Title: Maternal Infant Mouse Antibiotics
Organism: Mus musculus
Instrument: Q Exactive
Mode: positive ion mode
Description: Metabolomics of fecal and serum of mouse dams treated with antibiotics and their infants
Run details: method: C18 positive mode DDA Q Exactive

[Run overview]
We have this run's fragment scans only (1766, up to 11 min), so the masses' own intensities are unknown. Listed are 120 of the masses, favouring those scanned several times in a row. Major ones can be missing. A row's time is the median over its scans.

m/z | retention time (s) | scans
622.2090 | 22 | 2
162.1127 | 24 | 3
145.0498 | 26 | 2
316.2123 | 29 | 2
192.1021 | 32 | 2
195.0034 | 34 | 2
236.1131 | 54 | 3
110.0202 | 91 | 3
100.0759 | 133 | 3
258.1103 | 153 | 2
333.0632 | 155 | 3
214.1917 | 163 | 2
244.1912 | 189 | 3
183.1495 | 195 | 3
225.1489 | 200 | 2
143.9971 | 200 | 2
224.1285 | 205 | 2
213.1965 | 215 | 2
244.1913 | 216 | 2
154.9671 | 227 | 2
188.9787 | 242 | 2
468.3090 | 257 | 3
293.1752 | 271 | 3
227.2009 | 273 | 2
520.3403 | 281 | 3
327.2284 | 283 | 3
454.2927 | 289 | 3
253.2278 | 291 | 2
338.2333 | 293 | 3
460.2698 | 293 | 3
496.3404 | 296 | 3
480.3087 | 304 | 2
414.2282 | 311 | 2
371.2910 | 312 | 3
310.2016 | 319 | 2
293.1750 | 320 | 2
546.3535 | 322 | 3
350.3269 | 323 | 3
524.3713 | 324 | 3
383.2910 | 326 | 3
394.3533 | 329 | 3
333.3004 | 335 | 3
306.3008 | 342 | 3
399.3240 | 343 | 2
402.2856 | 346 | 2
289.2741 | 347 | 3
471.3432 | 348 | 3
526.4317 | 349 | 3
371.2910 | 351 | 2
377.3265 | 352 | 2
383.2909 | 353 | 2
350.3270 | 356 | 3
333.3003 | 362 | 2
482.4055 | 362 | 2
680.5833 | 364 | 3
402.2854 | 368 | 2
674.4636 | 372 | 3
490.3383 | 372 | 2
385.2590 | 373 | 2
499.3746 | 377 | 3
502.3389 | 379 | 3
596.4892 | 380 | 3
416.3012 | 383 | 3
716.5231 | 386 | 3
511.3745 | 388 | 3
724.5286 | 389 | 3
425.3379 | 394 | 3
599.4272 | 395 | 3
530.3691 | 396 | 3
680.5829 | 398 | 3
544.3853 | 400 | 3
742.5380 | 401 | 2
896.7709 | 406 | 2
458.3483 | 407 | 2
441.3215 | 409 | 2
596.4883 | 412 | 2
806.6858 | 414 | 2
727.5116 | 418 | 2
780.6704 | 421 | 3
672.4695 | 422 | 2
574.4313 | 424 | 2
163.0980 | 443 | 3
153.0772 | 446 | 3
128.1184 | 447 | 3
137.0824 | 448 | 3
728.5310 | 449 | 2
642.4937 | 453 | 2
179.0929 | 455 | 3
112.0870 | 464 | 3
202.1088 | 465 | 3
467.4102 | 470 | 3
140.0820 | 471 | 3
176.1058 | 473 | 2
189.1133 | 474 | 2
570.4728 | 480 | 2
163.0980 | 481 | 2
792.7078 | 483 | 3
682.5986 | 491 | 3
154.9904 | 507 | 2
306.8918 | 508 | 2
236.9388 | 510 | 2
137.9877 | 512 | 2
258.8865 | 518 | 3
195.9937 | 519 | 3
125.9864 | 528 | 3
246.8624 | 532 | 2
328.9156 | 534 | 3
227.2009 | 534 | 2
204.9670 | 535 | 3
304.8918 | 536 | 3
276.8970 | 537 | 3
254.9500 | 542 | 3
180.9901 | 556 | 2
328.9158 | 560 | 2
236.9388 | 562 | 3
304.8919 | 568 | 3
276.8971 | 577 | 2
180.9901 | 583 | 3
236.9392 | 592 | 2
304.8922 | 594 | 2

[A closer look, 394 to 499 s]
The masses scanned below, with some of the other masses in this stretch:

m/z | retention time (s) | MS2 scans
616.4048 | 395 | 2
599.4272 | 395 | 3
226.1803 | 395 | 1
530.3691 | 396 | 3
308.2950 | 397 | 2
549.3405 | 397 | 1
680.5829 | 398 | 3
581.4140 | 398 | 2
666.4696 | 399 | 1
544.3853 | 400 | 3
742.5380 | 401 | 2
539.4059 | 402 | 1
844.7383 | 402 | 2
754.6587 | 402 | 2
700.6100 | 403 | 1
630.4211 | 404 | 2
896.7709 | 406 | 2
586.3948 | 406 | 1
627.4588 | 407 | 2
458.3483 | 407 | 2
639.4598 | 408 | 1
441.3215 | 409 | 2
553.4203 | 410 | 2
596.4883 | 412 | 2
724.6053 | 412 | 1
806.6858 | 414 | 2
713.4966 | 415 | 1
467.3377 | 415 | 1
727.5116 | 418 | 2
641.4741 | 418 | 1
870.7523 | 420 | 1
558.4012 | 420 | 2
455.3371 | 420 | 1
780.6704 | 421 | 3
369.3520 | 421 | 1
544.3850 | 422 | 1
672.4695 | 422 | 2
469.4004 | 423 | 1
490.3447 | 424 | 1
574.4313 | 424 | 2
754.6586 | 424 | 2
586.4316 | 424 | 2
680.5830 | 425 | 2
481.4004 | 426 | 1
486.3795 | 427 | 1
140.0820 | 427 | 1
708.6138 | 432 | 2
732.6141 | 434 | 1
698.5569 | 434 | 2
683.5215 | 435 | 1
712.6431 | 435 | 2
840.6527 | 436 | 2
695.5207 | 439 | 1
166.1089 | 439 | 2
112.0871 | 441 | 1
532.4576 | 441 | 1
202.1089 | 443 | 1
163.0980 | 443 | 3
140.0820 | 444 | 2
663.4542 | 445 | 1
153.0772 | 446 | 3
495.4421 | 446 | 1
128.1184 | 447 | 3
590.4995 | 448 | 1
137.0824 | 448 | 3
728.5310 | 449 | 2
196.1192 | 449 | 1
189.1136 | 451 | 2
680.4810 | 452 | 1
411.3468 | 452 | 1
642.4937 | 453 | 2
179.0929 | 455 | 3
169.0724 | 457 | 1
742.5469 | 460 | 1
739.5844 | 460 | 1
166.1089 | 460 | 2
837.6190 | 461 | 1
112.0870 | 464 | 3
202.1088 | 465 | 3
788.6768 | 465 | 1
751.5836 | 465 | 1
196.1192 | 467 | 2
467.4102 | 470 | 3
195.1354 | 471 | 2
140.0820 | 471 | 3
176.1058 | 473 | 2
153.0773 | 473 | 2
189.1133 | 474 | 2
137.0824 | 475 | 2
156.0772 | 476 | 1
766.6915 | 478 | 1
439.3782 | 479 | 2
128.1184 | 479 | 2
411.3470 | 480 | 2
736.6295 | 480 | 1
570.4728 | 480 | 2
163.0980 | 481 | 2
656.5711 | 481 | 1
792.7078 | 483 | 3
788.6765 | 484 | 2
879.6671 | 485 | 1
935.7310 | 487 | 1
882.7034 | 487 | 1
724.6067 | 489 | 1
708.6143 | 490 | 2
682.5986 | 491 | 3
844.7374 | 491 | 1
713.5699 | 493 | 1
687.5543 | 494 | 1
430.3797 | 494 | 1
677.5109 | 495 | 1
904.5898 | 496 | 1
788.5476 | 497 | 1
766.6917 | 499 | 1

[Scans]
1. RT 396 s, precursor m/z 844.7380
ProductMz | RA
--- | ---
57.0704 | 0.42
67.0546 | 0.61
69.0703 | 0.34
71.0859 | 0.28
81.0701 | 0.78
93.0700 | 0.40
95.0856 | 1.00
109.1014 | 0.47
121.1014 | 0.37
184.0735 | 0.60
Level 4: C53H98NO6+.
Peaks:
- m/z 57.0704 C4H9+
- m/z 67.0546 C5H7+
- m/z 69.0703 C5H9+
- m/z 71.0859 C5H11+
- m/z 81.0701 C6H9+
- m/z 93.0700 C7H9+
- m/z 95.0856 C7H11+
- m/z 109.1014 C8H13+
- m/z 121.1014 C9H13+

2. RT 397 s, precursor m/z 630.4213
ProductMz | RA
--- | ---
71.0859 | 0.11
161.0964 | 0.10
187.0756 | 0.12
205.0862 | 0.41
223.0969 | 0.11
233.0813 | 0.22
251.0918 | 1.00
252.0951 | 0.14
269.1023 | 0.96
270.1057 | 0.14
Fragments with one fitting formula: 71.0859 C5H11+. No formula scored well. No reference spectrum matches.

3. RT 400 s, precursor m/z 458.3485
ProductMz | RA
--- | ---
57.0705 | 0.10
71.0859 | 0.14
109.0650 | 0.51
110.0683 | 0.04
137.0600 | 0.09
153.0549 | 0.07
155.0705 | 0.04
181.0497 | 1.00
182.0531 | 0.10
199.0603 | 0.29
The ion is C25H48NO6+. This scan alone may not settle the call.
Peaks:
- m/z 57.0705 C4H9+
- m/z 71.0859 C5H11+
- m/z 109.0650 C7H9O+
- m/z 137.0600 C8H9O2+
- m/z 153.0549 C8H9O3+
- m/z 155.0705 C8H11O3+
- m/z 181.0497 C9H9O4+
- m/z 199.0603 C9H11O5+

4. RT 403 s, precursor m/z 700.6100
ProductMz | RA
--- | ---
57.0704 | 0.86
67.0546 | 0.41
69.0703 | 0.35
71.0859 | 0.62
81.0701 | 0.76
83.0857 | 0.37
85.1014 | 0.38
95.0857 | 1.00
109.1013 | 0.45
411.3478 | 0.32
Tentative composition C41H82NO7+.
Peaks:
- m/z 57.0704 C4H9+
- m/z 67.0546 C5H7+
- m/z 69.0703 C5H9+
- m/z 71.0859 C5H11+
- m/z 81.0701 C6H9+
- m/z 83.0857 C6H11+
- m/z 85.1014 C6H13+
- m/z 95.0857 C7H11+
- m/z 109.1013 C8H13+
- m/z 411.3478 C25H47O4+

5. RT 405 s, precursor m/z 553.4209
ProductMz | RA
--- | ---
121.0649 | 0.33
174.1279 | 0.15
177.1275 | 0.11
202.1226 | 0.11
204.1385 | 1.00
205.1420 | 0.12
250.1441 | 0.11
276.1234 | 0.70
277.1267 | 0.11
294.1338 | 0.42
Fragments with one fitting formula: 174.1279 C12H16N+, 121.0649 C8H9O+. Tentative formulas, best first: C31H57N2O6+, score 0.40. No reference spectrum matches.

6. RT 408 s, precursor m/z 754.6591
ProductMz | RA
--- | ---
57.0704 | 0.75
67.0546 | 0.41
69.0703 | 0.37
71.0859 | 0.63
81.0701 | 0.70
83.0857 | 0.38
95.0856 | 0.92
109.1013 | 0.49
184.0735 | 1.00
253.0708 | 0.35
Fragments with one fitting formula: 109.1013 C8H13+, 95.0856 C7H11+, 83.0857 C6H11+, 81.0701 C6H9+, 71.0859 C5H11+, 69.0703 C5H9+, 67.0546 C5H7+, 57.0704 C4H9+. No formula scored well. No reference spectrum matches.

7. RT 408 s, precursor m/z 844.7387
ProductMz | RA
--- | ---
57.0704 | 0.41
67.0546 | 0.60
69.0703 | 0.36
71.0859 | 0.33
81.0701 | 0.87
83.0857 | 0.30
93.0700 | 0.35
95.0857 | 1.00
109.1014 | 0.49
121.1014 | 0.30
C53H98NO6+; most likely C53H94O6 as [M+NH4]+. No structure assigned.
Peaks:
- m/z 57.0704 C4H9+
- m/z 67.0546 C5H7+
- m/z 69.0703 C5H9+
- m/z 71.0859 C5H11+
- m/z 81.0701 C6H9+
- m/z 83.0857 C6H11+
- m/z 93.0700 C7H9+
- m/z 95.0857 C7H11+
- m/z 109.1014 C8H13+
- m/z 121.1014 C9H13+

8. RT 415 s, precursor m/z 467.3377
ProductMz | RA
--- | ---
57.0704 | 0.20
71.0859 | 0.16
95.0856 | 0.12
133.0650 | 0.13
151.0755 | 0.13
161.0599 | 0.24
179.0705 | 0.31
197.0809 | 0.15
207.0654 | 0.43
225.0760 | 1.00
The ion is C27H47O6+. This ion alone may not settle the call.
Peaks:
- m/z 57.0704 C4H9+
- m/z 71.0859 C5H11+
- m/z 95.0856 C7H11+
- m/z 133.0650 C9H9O+
- m/z 151.0755 C9H11O2+
- m/z 161.0599 C10H9O2+
- m/z 179.0705 C10H11O3+
- m/z 197.0809 C10H13O4+
- m/z 207.0654 C11H11O4+
- m/z 225.0760 C11H13O5+

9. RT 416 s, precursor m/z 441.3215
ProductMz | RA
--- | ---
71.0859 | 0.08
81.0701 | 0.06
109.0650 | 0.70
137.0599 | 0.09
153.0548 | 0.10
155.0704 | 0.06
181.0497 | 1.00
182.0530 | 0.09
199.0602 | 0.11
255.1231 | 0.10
Tentative composition C25H45O6+.
Peaks:
- m/z 71.0859 C5H11+
- m/z 81.0701 C6H9+
- m/z 109.0650 C7H9O+
- m/z 137.0599 C8H9O2+
- m/z 153.0548 C8H9O3+
- m/z 155.0704 C8H11O3+
- m/z 181.0497 C9H9O4+
- m/z 199.0602 C9H11O5+
- m/z 255.1231 C13H19O5+
Chance of each structure for C25H44O6 [M+H]+:
- 3,4-bis(2-ethylhexoxycarbonyl)cyclohexane-1-carboxylic acid, CCCCC(CC)COC(=O)C1CCC(C(=O)O)CC1C(=O)OCC(CC)CCCC, p=9%
- 3,5-bis(2-ethylhexoxycarbonyl)cyclohexane-1-carboxylic acid, CCCCC(CC)COC(=O)C1CC(C(=O)O)CC(C(=O)OCC(CC)CCCC)C1, p=5%
- 2,5-bis(2-ethylhexoxycarbonyl)cyclohexane-1-carboxylic acid, CCCCC(CC)COC(=O)C1CCC(C(=O)OCC(CC)CCCC)C(C(=O)O)C1, p=5%
- CC(C)CCCCCOC(=O)C1CCC(C(=O)O)CC1C(=O)OCCCCCC(C)C, p=4%
- 3,4-bis(octoxycarbonyl)cyclohexane-1-carboxylic acid, CCCCCCCCOC(=O)C1CCC(C(=O)O)CC1C(=O)OCCCCCCCC, p=3%
- not listed, p=74%

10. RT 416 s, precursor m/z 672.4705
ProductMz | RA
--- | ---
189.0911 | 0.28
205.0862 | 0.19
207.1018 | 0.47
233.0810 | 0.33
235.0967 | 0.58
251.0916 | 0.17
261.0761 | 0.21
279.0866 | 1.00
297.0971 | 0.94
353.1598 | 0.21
No formula scored well. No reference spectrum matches.

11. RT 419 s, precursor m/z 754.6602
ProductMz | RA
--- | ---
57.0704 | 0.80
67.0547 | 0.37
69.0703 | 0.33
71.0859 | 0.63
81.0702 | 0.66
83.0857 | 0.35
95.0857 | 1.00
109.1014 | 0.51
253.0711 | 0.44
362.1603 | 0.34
Tentative composition C45H88NO7+.
Peaks:
- m/z 57.0704 C4H9+
- m/z 67.0547 C5H7+
- m/z 69.0703 C5H9+
- m/z 71.0859 C5H11+
- m/z 81.0702 C6H9+
- m/z 83.0857 C6H11+
- m/z 95.0857 C7H11+
- m/z 109.1014 C8H13+

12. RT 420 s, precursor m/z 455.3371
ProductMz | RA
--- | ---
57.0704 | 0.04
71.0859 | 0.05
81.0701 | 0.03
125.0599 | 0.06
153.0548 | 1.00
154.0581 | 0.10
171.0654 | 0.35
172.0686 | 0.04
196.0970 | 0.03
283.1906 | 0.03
The ion is C26H47O6+. This ion alone may not settle the call.
Peaks:
- m/z 71.0859 C5H11+
- m/z 125.0599 C7H9O2+
- m/z 153.0548 C8H9O3+
- m/z 171.0654 C8H11O4+

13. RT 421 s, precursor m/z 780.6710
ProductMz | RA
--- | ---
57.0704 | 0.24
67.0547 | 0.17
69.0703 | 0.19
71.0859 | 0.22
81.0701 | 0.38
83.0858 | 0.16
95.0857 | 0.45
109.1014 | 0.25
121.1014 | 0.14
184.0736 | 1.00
Fragments with one fitting formula: 121.1014 C9H13+, 109.1014 C8H13+, 95.0857 C7H11+, 83.0858 C6H11+, 81.0701 C6H9+, 71.0859 C5H11+, 69.0703 C5H9+, 67.0547 C5H7+, 57.0704 C4H9+. No formula scored well. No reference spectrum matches.

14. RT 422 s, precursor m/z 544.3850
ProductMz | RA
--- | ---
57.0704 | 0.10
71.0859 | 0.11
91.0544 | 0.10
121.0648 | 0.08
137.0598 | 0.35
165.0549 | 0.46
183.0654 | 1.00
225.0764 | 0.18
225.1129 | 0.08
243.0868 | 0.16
Fragments with one fitting formula: 121.0648 C8H9O+, 91.0544 C7H7+, 71.0859 C5H11+, 57.0704 C4H9+. No formula scored well. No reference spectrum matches.

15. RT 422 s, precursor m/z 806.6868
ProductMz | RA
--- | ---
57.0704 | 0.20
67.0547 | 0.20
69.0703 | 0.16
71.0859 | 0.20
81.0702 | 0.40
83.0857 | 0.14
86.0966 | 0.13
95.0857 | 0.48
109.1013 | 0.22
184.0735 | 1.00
Fragments with one fitting formula: 109.1013 C8H13+, 95.0857 C7H11+, 86.0966 C5H12N+, 83.0857 C6H11+, 81.0702 C6H9+, 71.0859 C5H11+, 69.0703 C5H9+, 67.0547 C5H7+, 57.0704 C4H9+. No formula scored well. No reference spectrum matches.

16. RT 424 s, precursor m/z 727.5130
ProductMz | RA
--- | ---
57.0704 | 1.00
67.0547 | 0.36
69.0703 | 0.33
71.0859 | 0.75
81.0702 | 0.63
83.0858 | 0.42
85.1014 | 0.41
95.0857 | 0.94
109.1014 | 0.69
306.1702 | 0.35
Fragments with one fitting formula: 109.1014 C8H13+, 95.0857 C7H11+, 85.1014 C6H13+, 83.0858 C6H11+, 81.0702 C6H9+, 71.0859 C5H11+, 69.0703 C5H9+, 67.0547 C5H7+, 57.0704 C4H9+. Tentative formulas, best first: C39H71N2O10+, score 0.09. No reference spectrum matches.

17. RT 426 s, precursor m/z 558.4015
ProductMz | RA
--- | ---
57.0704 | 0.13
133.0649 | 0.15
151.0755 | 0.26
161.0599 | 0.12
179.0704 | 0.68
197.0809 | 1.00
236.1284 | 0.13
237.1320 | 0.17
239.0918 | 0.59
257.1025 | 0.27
C30H56NO8+; most likely C30H52O8 as [M+NH4]+. No structure assigned.
Peaks:
- m/z 57.0704 C4H9+
- m/z 133.0649 C9H9O+
- m/z 151.0755 C9H11O2+
- m/z 161.0599 C10H9O2+
- m/z 179.0704 C10H11O3+
- m/z 197.0809 C10H13O4+
- m/z 236.1284 C13H18NO3+
- m/z 239.0918 C12H15O5+
- m/z 257.1025 C12H17O6+

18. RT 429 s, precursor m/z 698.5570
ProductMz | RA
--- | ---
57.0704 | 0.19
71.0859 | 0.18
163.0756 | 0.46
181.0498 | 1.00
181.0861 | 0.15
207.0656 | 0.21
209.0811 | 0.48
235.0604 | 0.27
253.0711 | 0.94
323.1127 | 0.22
Fragments with one fitting formula: 71.0859 C5H11+, 57.0704 C4H9+. No formula scored well. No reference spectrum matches.

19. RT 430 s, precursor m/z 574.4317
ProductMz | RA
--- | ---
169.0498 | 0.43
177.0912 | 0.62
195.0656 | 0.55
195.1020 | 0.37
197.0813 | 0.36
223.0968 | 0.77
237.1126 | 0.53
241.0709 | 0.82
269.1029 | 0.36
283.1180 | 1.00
C31H60NO8+; most likely C31H56O8 as [M+NH4]+. No structure assigned.
Peaks:
- m/z 169.0498 C8H9O4+
- m/z 177.0912 C11H13O2+
- m/z 195.0656 C10H11O4+
- m/z 195.1020 C11H15O3+
- m/z 197.0813 C10H13O4+
- m/z 223.0968 C12H15O4+
- m/z 237.1126 C13H17O4+
- m/z 241.0709 C11H13O6+
- m/z 269.1029 C13H17O6+
- m/z 283.1180 C14H19O6+

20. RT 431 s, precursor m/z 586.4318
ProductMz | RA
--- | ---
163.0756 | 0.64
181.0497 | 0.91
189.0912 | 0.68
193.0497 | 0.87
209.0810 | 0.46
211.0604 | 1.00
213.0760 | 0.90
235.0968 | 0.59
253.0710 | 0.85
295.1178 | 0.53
C32H60NO8+; most likely C32H56O8 as [M+NH4]+. No structure assigned. This scan alone may not settle the call.
Peaks:
- m/z 163.0756 C10H11O2+
- m/z 181.0497 C9H9O4+
- m/z 189.0912 C12H13O2+
- m/z 193.0497 C10H9O4+
- m/z 209.0810 C11H13O4+
- m/z 211.0604 C10H11O5+
- m/z 213.0760 C10H13O5+
- m/z 235.0968 C13H15O4+
- m/z 253.0710 C12H13O6+
- m/z 295.1178 C15H19O6+

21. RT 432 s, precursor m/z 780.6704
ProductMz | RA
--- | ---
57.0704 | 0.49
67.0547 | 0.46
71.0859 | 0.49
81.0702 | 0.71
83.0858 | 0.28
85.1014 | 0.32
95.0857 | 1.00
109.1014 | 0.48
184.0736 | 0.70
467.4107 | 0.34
Fragments with one fitting formula: 109.1014 C8H13+, 95.0857 C7H11+, 85.1014 C6H13+, 83.0858 C6H11+, 81.0702 C6H9+, 71.0859 C5H11+, 67.0547 C5H7+, 57.0704 C4H9+. No formula scored well. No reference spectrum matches.

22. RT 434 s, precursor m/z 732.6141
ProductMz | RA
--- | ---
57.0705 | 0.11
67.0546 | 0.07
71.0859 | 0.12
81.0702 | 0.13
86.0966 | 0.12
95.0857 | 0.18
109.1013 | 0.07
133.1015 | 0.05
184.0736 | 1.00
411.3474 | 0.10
Fragments with one fitting formula: 109.1013 C8H13+, 95.0857 C7H11+, 86.0966 C5H12N+, 81.0702 C6H9+, 71.0859 C5H11+, 67.0546 C5H7+, 57.0705 C4H9+. No formula scored well. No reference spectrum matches.

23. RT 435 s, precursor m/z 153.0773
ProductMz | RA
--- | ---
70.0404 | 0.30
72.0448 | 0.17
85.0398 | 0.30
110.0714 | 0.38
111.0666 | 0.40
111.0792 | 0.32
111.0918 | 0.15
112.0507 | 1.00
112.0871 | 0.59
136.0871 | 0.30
Tentative composition C6H9N4O+.
Peaks:
- m/z 72.0448 C3H6NO+
- m/z 85.0398 C3H5N2O+
- m/z 110.0714 C5H8N3+
- m/z 111.0666 C4H7N4+
- m/z 112.0507 C4H6N3O+

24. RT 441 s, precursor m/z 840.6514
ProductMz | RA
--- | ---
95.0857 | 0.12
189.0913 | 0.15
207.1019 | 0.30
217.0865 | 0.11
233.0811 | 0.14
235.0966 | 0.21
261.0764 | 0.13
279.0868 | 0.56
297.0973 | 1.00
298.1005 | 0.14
Fragments with one fitting formula: 95.0857 C7H11+. No formula scored well. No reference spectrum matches.

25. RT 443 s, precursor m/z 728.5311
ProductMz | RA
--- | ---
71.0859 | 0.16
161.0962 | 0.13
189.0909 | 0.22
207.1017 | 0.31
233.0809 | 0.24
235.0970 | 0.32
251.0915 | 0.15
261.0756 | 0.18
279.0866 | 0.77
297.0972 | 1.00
Fragments with one fitting formula: 71.0859 C5H11+. No formula scored well. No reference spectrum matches.

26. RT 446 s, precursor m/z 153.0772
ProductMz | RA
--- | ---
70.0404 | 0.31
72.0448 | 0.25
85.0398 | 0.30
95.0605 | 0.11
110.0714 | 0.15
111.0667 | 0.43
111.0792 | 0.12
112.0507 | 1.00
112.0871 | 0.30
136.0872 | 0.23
Tentative composition C6H9N4O+.
Peaks:
- m/z 72.0448 C3H6NO+
- m/z 85.0398 C3H5N2O+
- m/z 95.0605 C5H7N2+
- m/z 110.0714 C5H8N3+
- m/z 111.0667 C4H7N4+
- m/z 112.0507 C4H6N3O+

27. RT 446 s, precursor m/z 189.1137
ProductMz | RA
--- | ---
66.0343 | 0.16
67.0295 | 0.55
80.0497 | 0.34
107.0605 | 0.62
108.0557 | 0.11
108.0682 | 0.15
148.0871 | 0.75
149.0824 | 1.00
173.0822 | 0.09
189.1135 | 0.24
The ion is C10H13N4+. This scan alone may not settle the call.
Peaks:
- m/z 66.0343 C4H4N+
- m/z 67.0295 C3H3N2+
- m/z 80.0497 C5H6N+
- m/z 107.0605 C6H7N2+
- m/z 108.0557 C5H6N3+
- m/z 108.0682 C6H8N2+•
- m/z 148.0871 C8H10N3+
- m/z 149.0824 C7H9N4+
- m/z 173.0822 C9H9N4+
- m/z 189.1135 C10H13N4+ precursor

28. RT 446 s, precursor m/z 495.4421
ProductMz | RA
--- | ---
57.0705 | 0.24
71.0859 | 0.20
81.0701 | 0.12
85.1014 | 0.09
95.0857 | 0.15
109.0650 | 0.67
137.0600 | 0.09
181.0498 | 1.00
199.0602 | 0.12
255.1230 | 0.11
Tentative composition C31H59O4+. Possibly formed in the source.
Peaks:
- m/z 57.0705 C4H9+
- m/z 71.0859 C5H11+
- m/z 81.0701 C6H9+
- m/z 85.1014 C6H13+
- m/z 95.0857 C7H11+
- m/z 109.0650 C7H9O+
- m/z 137.0600 C8H9O2+

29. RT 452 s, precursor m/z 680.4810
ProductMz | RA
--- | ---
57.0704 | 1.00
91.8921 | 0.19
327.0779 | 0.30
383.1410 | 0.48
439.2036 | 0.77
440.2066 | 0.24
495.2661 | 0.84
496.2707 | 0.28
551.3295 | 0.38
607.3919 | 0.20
Tentatively Tris(2,4-di-tert-butylphenyl)phosphate, CC(C)(C)c1ccc(OP(=O)(Oc2ccc(C(C)(C)C)cc2C(C)(C)C)Oc2ccc(C(C)(C)C)cc2C(C)(C)C)c(C(C)(C)C)c1 (C42H63O4P, [M+NH4]+). Likely class: Organic phosphoric acids and derivatives.
Peaks:
- m/z 57.0704 C4H9+
- m/z 327.0779 C18H16O4P+
- m/z 383.1410 C22H24O4P+
- m/z 439.2036 C26H32O4P+
- m/z 495.2661 C30H40O4P+
- m/z 551.3295 C34H48O4P+
- m/z 607.3919 C38H56O4P+
Chance of each structure for C42H63O4P [M+NH4]+:
- Tris(2,4-di-tert-butylphenyl)phosphate, CC(C)(C)c1ccc(OP(=O)(Oc2ccc(C(C)(C)C)cc2C(C)(C)C)Oc2ccc(C(C)(C)C)cc2C(C)(C)C)c(C(C)(C)C)c1, p=60%
- tris(3,5-ditert-butylphenyl) phosphate, CC(C)(C)c1cc(OP(=O)(Oc2cc(C(C)(C)C)cc(C(C)(C)C)c2)Oc2cc(C(C)(C)C)cc(C(C)(C)C)c2)cc(C(C)(C)C)c1, p=6%
- not listed, p=34%

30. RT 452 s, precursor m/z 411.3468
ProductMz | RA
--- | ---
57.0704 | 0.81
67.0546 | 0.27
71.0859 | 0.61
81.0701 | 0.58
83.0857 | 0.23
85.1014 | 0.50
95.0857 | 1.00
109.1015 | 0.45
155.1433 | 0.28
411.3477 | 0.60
Tentative composition C25H47O4+.
Peaks:
- m/z 57.0704 C4H9+
- m/z 67.0546 C5H7+
- m/z 71.0859 C5H11+
- m/z 81.0701 C6H9+
- m/z 83.0857 C6H11+
- m/z 85.1014 C6H13+
- m/z 95.0857 C7H11+
- m/z 109.1015 C8H13+
- m/z 155.1433 C10H19O+
- m/z 411.3477 C25H47O4+ precursor

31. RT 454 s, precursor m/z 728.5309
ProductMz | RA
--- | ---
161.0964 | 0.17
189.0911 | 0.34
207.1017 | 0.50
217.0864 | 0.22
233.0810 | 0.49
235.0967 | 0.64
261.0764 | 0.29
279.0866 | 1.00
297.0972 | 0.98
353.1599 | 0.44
No formula scored well. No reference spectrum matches.

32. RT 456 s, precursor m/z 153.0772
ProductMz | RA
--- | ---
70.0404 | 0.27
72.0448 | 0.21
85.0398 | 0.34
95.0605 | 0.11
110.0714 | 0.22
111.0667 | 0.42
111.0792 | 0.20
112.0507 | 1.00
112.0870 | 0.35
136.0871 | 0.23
Tentative composition C6H9N4O+.
Peaks:
- m/z 72.0448 C3H6NO+
- m/z 85.0398 C3H5N2O+
- m/z 95.0605 C5H7N2+
- m/z 110.0714 C5H8N3+
- m/z 111.0667 C4H7N4+
- m/z 112.0507 C4H6N3O+

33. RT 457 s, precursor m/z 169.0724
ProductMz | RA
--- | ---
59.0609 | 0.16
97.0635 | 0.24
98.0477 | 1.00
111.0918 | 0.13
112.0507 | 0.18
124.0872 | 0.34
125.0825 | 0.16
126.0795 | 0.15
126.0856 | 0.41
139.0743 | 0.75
Tentative composition C6H9N4O2+. This scan alone may not settle the call.
Peaks:
- m/z 59.0609 C2H7N2+
- m/z 112.0507 C4H6N3O+
- m/z 125.0825 C5H9N4+

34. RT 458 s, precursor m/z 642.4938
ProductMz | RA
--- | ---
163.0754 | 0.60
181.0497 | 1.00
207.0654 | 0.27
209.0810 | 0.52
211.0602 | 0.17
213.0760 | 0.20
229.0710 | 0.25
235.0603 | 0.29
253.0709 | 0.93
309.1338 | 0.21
No formula scored well. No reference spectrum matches.

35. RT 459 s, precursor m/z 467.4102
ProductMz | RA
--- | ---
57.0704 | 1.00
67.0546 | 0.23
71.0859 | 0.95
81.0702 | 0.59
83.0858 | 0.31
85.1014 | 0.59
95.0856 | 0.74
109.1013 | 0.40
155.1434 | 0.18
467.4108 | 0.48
The ion is C29H55O4+.
Peaks:
- m/z 57.0704 C4H9+
- m/z 67.0546 C5H7+
- m/z 71.0859 C5H11+
- m/z 81.0702 C6H9+
- m/z 83.0858 C6H11+
- m/z 85.1014 C6H13+
- m/z 95.0856 C7H11+
- m/z 109.1013 C8H13+
- m/z 155.1434 C10H19O+
- m/z 467.4108 C29H55O4+ precursor

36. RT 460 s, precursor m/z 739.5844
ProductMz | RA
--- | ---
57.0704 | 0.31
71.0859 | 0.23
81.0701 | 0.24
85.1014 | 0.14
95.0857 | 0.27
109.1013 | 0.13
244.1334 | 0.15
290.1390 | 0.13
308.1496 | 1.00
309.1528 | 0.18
The ion is C45H80NaO6+. This ion alone may not settle the call.

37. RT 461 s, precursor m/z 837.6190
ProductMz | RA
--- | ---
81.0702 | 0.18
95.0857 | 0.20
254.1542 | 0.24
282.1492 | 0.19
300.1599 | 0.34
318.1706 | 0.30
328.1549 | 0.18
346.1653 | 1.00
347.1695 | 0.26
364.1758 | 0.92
Fragments with one fitting formula: 95.0857 C7H11+, 81.0702 C6H9+. No formula scored well. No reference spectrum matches.

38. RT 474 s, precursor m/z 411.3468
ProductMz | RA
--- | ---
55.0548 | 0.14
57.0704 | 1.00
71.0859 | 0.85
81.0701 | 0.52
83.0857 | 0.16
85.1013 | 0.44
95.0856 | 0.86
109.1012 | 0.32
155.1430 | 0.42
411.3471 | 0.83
The ion is C25H47O4+. Likely class: Glycerolipids. Possibly formed in the source.
Peaks:
- m/z 55.0548 C4H7+
- m/z 57.0704 C4H9+
- m/z 71.0859 C5H11+
- m/z 81.0701 C6H9+
- m/z 83.0857 C6H11+
- m/z 85.1013 C6H13+
- m/z 95.0856 C7H11+
- m/z 109.1012 C8H13+
- m/z 155.1430 C10H19O+
- m/z 411.3471 C25H47O4+ precursor

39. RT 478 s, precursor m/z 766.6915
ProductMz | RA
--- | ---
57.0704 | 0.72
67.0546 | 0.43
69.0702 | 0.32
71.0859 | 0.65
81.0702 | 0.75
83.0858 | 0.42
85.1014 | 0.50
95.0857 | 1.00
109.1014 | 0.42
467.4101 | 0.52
Tentative composition C47H92NO6+.
Peaks:
- m/z 57.0704 C4H9+
- m/z 67.0546 C5H7+
- m/z 69.0702 C5H9+
- m/z 71.0859 C5H11+
- m/z 81.0702 C6H9+
- m/z 83.0858 C6H11+
- m/z 85.1014 C6H13+
- m/z 95.0857 C7H11+
- m/z 109.1014 C8H13+
- m/z 467.4101 C29H55O4+

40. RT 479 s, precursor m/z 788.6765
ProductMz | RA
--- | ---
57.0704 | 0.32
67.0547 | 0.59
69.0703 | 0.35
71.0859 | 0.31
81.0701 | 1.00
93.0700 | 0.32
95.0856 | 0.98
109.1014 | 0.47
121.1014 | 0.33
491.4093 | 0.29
The ion is C47H91NNaO6+. This ion alone may not settle the call.
Peaks:
- m/z 57.0704 C4H9+
- m/z 67.0547 C5H7+
- m/z 69.0703 C5H9+
- m/z 71.0859 C5H11+
- m/z 81.0701 C6H9+
- m/z 93.0700 C7H9+
- m/z 95.0856 C7H11+
- m/z 109.1014 C8H13+
- m/z 121.1014 C9H13+

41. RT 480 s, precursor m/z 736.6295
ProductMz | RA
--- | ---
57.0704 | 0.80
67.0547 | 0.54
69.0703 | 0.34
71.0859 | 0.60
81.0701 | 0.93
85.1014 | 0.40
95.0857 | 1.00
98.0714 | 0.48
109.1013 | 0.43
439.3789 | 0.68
Fragments with one fitting formula: 109.1013 C8H13+, 98.0714 C4H8N3+, 95.0857 C7H11+, 85.1014 C6H13+, 81.0701 C6H9+, 71.0859 C5H11+, 69.0703 C5H9+, 67.0547 C5H7+, 57.0704 C4H9+. No formula scored well. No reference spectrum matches.

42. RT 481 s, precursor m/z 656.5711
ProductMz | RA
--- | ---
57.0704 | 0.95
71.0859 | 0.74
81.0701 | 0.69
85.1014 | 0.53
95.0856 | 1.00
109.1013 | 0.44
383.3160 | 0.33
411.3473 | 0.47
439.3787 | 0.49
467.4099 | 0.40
Fragments with one fitting formula: 109.1013 C8H13+, 95.0856 C7H11+, 85.1014 C6H13+, 81.0701 C6H9+, 71.0859 C5H11+, 57.0704 C4H9+. No formula scored well. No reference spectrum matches.

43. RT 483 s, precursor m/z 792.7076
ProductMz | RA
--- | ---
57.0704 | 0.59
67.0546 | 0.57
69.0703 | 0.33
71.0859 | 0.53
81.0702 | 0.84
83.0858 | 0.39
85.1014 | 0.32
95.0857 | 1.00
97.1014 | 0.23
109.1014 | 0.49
Tentative composition C49H94NO6+.
Peaks:
- m/z 57.0704 C4H9+
- m/z 67.0546 C5H7+
- m/z 69.0703 C5H9+
- m/z 71.0859 C5H11+
- m/z 81.0702 C6H9+
- m/z 83.0858 C6H11+
- m/z 85.1014 C6H13+
- m/z 95.0857 C7H11+
- m/z 97.1014 C7H13+
- m/z 109.1014 C8H13+

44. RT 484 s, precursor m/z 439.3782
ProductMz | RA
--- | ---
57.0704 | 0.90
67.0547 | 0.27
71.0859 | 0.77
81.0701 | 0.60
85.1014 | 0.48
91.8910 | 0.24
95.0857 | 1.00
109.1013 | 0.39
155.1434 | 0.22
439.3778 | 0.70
C27H51O4+; most likely C27H52O5 as [M+H-H2O]+. No structure assigned.
Peaks:
- m/z 57.0704 C4H9+
- m/z 67.0547 C5H7+
- m/z 71.0859 C5H11+
- m/z 81.0701 C6H9+
- m/z 85.1014 C6H13+
- m/z 95.0857 C7H11+
- m/z 109.1013 C8H13+
- m/z 155.1434 C10H19O+
- m/z 439.3778 C27H51O4+ precursor

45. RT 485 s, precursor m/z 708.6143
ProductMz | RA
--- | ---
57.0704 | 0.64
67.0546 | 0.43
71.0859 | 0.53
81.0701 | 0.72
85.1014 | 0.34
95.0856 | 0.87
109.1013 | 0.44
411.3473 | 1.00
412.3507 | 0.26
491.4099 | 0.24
[M+NH4]+ of TG 40:2, C43H78O6 (rule-based lipid annotation). Only the total of carbons and double bonds is known.
Peaks:
- m/z 57.0704 C4H9+
- m/z 67.0546 C5H7+
- m/z 71.0859 C5H11+
- m/z 81.0701 C6H9+
- m/z 85.1014 C6H13+
- m/z 95.0856 C7H11+
- m/z 109.1013 C8H13+
- m/z 411.3473 C25H47O4+
- m/z 491.4099 C31H55O4+

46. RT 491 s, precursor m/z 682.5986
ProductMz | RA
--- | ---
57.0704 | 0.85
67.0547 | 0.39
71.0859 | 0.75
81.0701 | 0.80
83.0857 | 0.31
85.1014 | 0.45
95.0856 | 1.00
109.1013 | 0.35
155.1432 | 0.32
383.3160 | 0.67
Level 3: TG 38:1 | C41H76O6 | [M+NH4]+. Sum composition; the individual chains are not resolved.
Peaks:
- m/z 57.0704 C4H9+
- m/z 67.0547 C5H7+
- m/z 71.0859 C5H11+
- m/z 81.0701 C6H9+
- m/z 83.0857 C6H11+
- m/z 85.1014 C6H13+
- m/z 95.0856 C7H11+
- m/z 109.1013 C8H13+
- m/z 155.1432 C10H19O+
- m/z 383.3160 C23H43O4+

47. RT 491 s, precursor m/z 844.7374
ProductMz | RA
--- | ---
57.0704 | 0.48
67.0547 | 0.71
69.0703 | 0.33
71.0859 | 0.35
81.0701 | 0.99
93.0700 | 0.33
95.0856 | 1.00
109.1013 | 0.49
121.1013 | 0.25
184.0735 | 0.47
Level 4: C53H98NO6+.
Peaks:
- m/z 57.0704 C4H9+
- m/z 67.0547 C5H7+
- m/z 69.0703 C5H9+
- m/z 71.0859 C5H11+
- m/z 81.0701 C6H9+
- m/z 93.0700 C7H9+
- m/z 95.0856 C7H11+
- m/z 109.1013 C8H13+
- m/z 121.1013 C9H13+

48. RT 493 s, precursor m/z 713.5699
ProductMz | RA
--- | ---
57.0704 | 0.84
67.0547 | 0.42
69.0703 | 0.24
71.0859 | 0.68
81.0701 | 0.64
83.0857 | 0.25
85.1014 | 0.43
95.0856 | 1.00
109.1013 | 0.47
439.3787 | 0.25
Comes out with scan 45, and together they fit one molecule, C43H78O6, as [M+NH4]+ there and [M+Na]+ here. So this ion is probably C43H78NaO6+.
Peaks:
- m/z 57.0704 C4H9+
- m/z 67.0547 C5H7+
- m/z 69.0703 C5H9+
- m/z 71.0859 C5H11+
- m/z 81.0701 C6H9+
- m/z 83.0857 C6H11+
- m/z 85.1014 C6H13+
- m/z 95.0856 C7H11+
- m/z 109.1013 C8H13+
- m/z 439.3787 C27H51O4+

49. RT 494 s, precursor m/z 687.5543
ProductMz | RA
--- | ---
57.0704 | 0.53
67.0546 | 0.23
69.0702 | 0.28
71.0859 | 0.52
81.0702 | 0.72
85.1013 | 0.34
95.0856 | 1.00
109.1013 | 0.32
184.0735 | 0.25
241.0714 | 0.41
Elutes with scan 46, and together they fit one molecule, C41H76O6, as [M+NH4]+ there and [M+Na]+ here. That would make the ion C41H76NaO6+.
Peaks:
- m/z 57.0704 C4H9+
- m/z 67.0546 C5H7+
- m/z 69.0702 C5H9+
- m/z 71.0859 C5H11+
- m/z 81.0702 C6H9+
- m/z 85.1013 C6H13+
- m/z 95.0856 C7H11+
- m/z 109.1013 C8H13+

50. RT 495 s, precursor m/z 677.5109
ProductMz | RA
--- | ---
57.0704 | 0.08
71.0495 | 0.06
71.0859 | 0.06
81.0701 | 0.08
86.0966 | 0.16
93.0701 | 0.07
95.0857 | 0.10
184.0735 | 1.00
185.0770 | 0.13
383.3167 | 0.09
Fragments with one fitting formula: 95.0857 C7H11+, 93.0701 C7H9+, 86.0966 C5H12N+, 81.0701 C6H9+, 71.0859 C5H11+, 71.0495 C4H7O+, 57.0704 C4H9+. No formula scored well. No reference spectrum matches.

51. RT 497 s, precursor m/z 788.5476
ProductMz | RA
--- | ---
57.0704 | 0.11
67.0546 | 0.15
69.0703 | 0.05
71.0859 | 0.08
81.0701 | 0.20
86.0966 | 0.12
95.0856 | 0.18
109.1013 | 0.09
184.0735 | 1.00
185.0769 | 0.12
Likely the lipid PS 36:2 (C42H78NO10P, [M+H]+).
Peaks:
- m/z 57.0704 C4H9+
- m/z 67.0546 C5H7+
- m/z 69.0703 C5H9+
- m/z 71.0859 C5H11+
- m/z 81.0701 C6H9+
- m/z 86.0966 C5H12N+
- m/z 95.0856 C7H11+
- m/z 109.1013 C8H13+
- m/z 184.0735 C5H15NO4P+

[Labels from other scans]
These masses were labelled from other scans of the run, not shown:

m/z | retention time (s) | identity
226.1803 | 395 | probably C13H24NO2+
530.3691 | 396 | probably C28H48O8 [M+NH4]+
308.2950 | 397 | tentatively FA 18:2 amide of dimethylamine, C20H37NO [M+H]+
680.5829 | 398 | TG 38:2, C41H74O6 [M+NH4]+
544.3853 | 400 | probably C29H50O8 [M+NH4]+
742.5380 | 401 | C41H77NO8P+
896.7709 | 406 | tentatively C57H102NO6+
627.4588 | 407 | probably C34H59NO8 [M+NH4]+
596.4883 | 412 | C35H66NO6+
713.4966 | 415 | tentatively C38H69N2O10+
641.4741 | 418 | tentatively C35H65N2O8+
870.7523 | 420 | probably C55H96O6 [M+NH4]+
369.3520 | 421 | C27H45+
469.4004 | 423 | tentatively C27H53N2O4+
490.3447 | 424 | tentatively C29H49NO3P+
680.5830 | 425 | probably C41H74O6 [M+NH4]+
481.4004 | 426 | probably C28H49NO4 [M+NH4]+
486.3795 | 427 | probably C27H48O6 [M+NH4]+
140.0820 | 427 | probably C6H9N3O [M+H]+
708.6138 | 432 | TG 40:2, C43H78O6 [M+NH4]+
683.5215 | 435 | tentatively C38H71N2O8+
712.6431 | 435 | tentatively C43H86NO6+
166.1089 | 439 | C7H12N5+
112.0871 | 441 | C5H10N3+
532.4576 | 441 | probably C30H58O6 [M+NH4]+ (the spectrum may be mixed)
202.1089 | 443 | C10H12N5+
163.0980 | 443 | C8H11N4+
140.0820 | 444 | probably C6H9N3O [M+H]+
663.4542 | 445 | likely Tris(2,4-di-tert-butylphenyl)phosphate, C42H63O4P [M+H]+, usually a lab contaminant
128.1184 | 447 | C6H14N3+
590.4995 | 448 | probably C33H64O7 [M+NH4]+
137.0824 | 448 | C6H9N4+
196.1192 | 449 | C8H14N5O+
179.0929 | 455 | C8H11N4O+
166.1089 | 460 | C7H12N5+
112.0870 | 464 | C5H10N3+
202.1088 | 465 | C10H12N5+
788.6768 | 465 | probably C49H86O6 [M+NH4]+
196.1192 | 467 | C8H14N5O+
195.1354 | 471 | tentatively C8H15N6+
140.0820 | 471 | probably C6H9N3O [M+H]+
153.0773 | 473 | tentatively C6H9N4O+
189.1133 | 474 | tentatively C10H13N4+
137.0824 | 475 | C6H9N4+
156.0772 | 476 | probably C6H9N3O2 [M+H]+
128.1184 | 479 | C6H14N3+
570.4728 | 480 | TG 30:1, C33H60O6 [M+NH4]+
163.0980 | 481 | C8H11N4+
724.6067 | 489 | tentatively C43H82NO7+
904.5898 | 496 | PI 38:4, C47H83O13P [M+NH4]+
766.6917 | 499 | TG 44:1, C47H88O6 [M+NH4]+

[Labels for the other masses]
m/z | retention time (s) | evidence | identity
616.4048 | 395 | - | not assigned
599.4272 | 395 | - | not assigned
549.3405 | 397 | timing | probably [M+Na]+ of the molecule that gives 544.3853 (C29H50O8)
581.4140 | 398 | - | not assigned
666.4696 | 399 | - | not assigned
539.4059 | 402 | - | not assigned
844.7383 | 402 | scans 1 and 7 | probably C53H94O6 [M+NH4]+
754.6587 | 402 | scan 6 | not assigned
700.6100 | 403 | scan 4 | tentatively C41H82NO7+
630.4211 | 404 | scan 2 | not assigned
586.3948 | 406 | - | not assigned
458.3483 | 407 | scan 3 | probably C25H48NO6+
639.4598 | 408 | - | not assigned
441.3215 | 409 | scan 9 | tentatively C25H45O6+
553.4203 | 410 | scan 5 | not assigned
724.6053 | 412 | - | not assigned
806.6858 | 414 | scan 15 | not assigned
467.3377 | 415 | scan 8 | probably C27H47O6+
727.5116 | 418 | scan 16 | not assigned
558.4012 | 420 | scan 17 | probably C30H52O8 [M+NH4]+
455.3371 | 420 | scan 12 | probably C26H47O6+
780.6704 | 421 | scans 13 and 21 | not assigned
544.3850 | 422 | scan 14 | not assigned
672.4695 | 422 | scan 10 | not assigned
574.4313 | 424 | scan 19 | probably C31H56O8 [M+NH4]+
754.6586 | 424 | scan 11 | tentatively C45H88NO7+
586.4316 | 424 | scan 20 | probably C32H56O8 [M+NH4]+
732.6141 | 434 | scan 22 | not assigned
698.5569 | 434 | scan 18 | not assigned
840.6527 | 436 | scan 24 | not assigned
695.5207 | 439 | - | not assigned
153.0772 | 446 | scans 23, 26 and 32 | tentatively C6H9N4O+
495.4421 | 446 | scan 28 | tentatively C31H59O4+
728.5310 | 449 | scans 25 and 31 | not assigned
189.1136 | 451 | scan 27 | probably C10H13N4+
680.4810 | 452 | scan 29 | tentatively Tris(2,4-di-tert-butylphenyl)phosphate, C42H63O4P [M+NH4]+, usually a lab contaminant
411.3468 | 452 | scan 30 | tentatively C25H47O4+
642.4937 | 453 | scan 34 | not assigned
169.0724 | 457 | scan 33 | tentatively C6H9N4O2+
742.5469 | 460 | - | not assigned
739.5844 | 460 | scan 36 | probably C45H80NaO6+
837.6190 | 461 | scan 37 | not assigned
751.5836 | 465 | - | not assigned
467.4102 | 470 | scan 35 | C29H55O4+
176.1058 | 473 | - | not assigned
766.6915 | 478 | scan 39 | tentatively C47H92NO6+
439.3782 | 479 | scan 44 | probably C27H52O5 [M+H-H2O]+
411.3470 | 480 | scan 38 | C25H47O4+
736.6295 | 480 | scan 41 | not assigned
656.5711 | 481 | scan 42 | not assigned
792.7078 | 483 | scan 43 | tentatively C49H94NO6+
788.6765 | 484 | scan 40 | probably C47H91NNaO6+
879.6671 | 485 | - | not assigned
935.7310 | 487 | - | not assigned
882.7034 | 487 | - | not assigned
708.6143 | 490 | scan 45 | TG 40:2, C43H78O6 [M+NH4]+
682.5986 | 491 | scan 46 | TG 38:1, C41H76O6 [M+NH4]+
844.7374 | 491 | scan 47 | C53H98NO6+
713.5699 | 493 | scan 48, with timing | probably [M+Na]+ of the molecule that gives 708.6143 (TG 40:2)
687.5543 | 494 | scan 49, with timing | probably [M+Na]+ of the molecule that gives 682.5986 (TG 38:1)
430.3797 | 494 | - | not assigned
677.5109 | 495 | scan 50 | not assigned
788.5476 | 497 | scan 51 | likely PS 36:2, C42H78NO10P [M+H]+

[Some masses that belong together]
- At 400 s, 2 masses probably come from one molecule, C29H50O8: 544.3853 [M+NH4]+ and 549.3405 [M+Na]+.
- At 490 s, 2 masses probably come from one molecule, TG 40:2 (C43H78O6): 708.6143 [M+NH4]+ and 713.5699 [M+Na]+.
- At 491 s, 2 masses probably come from one molecule, TG 38:1 (C41H76O6): 682.5986 [M+NH4]+ and 687.5543 [M+Na]+.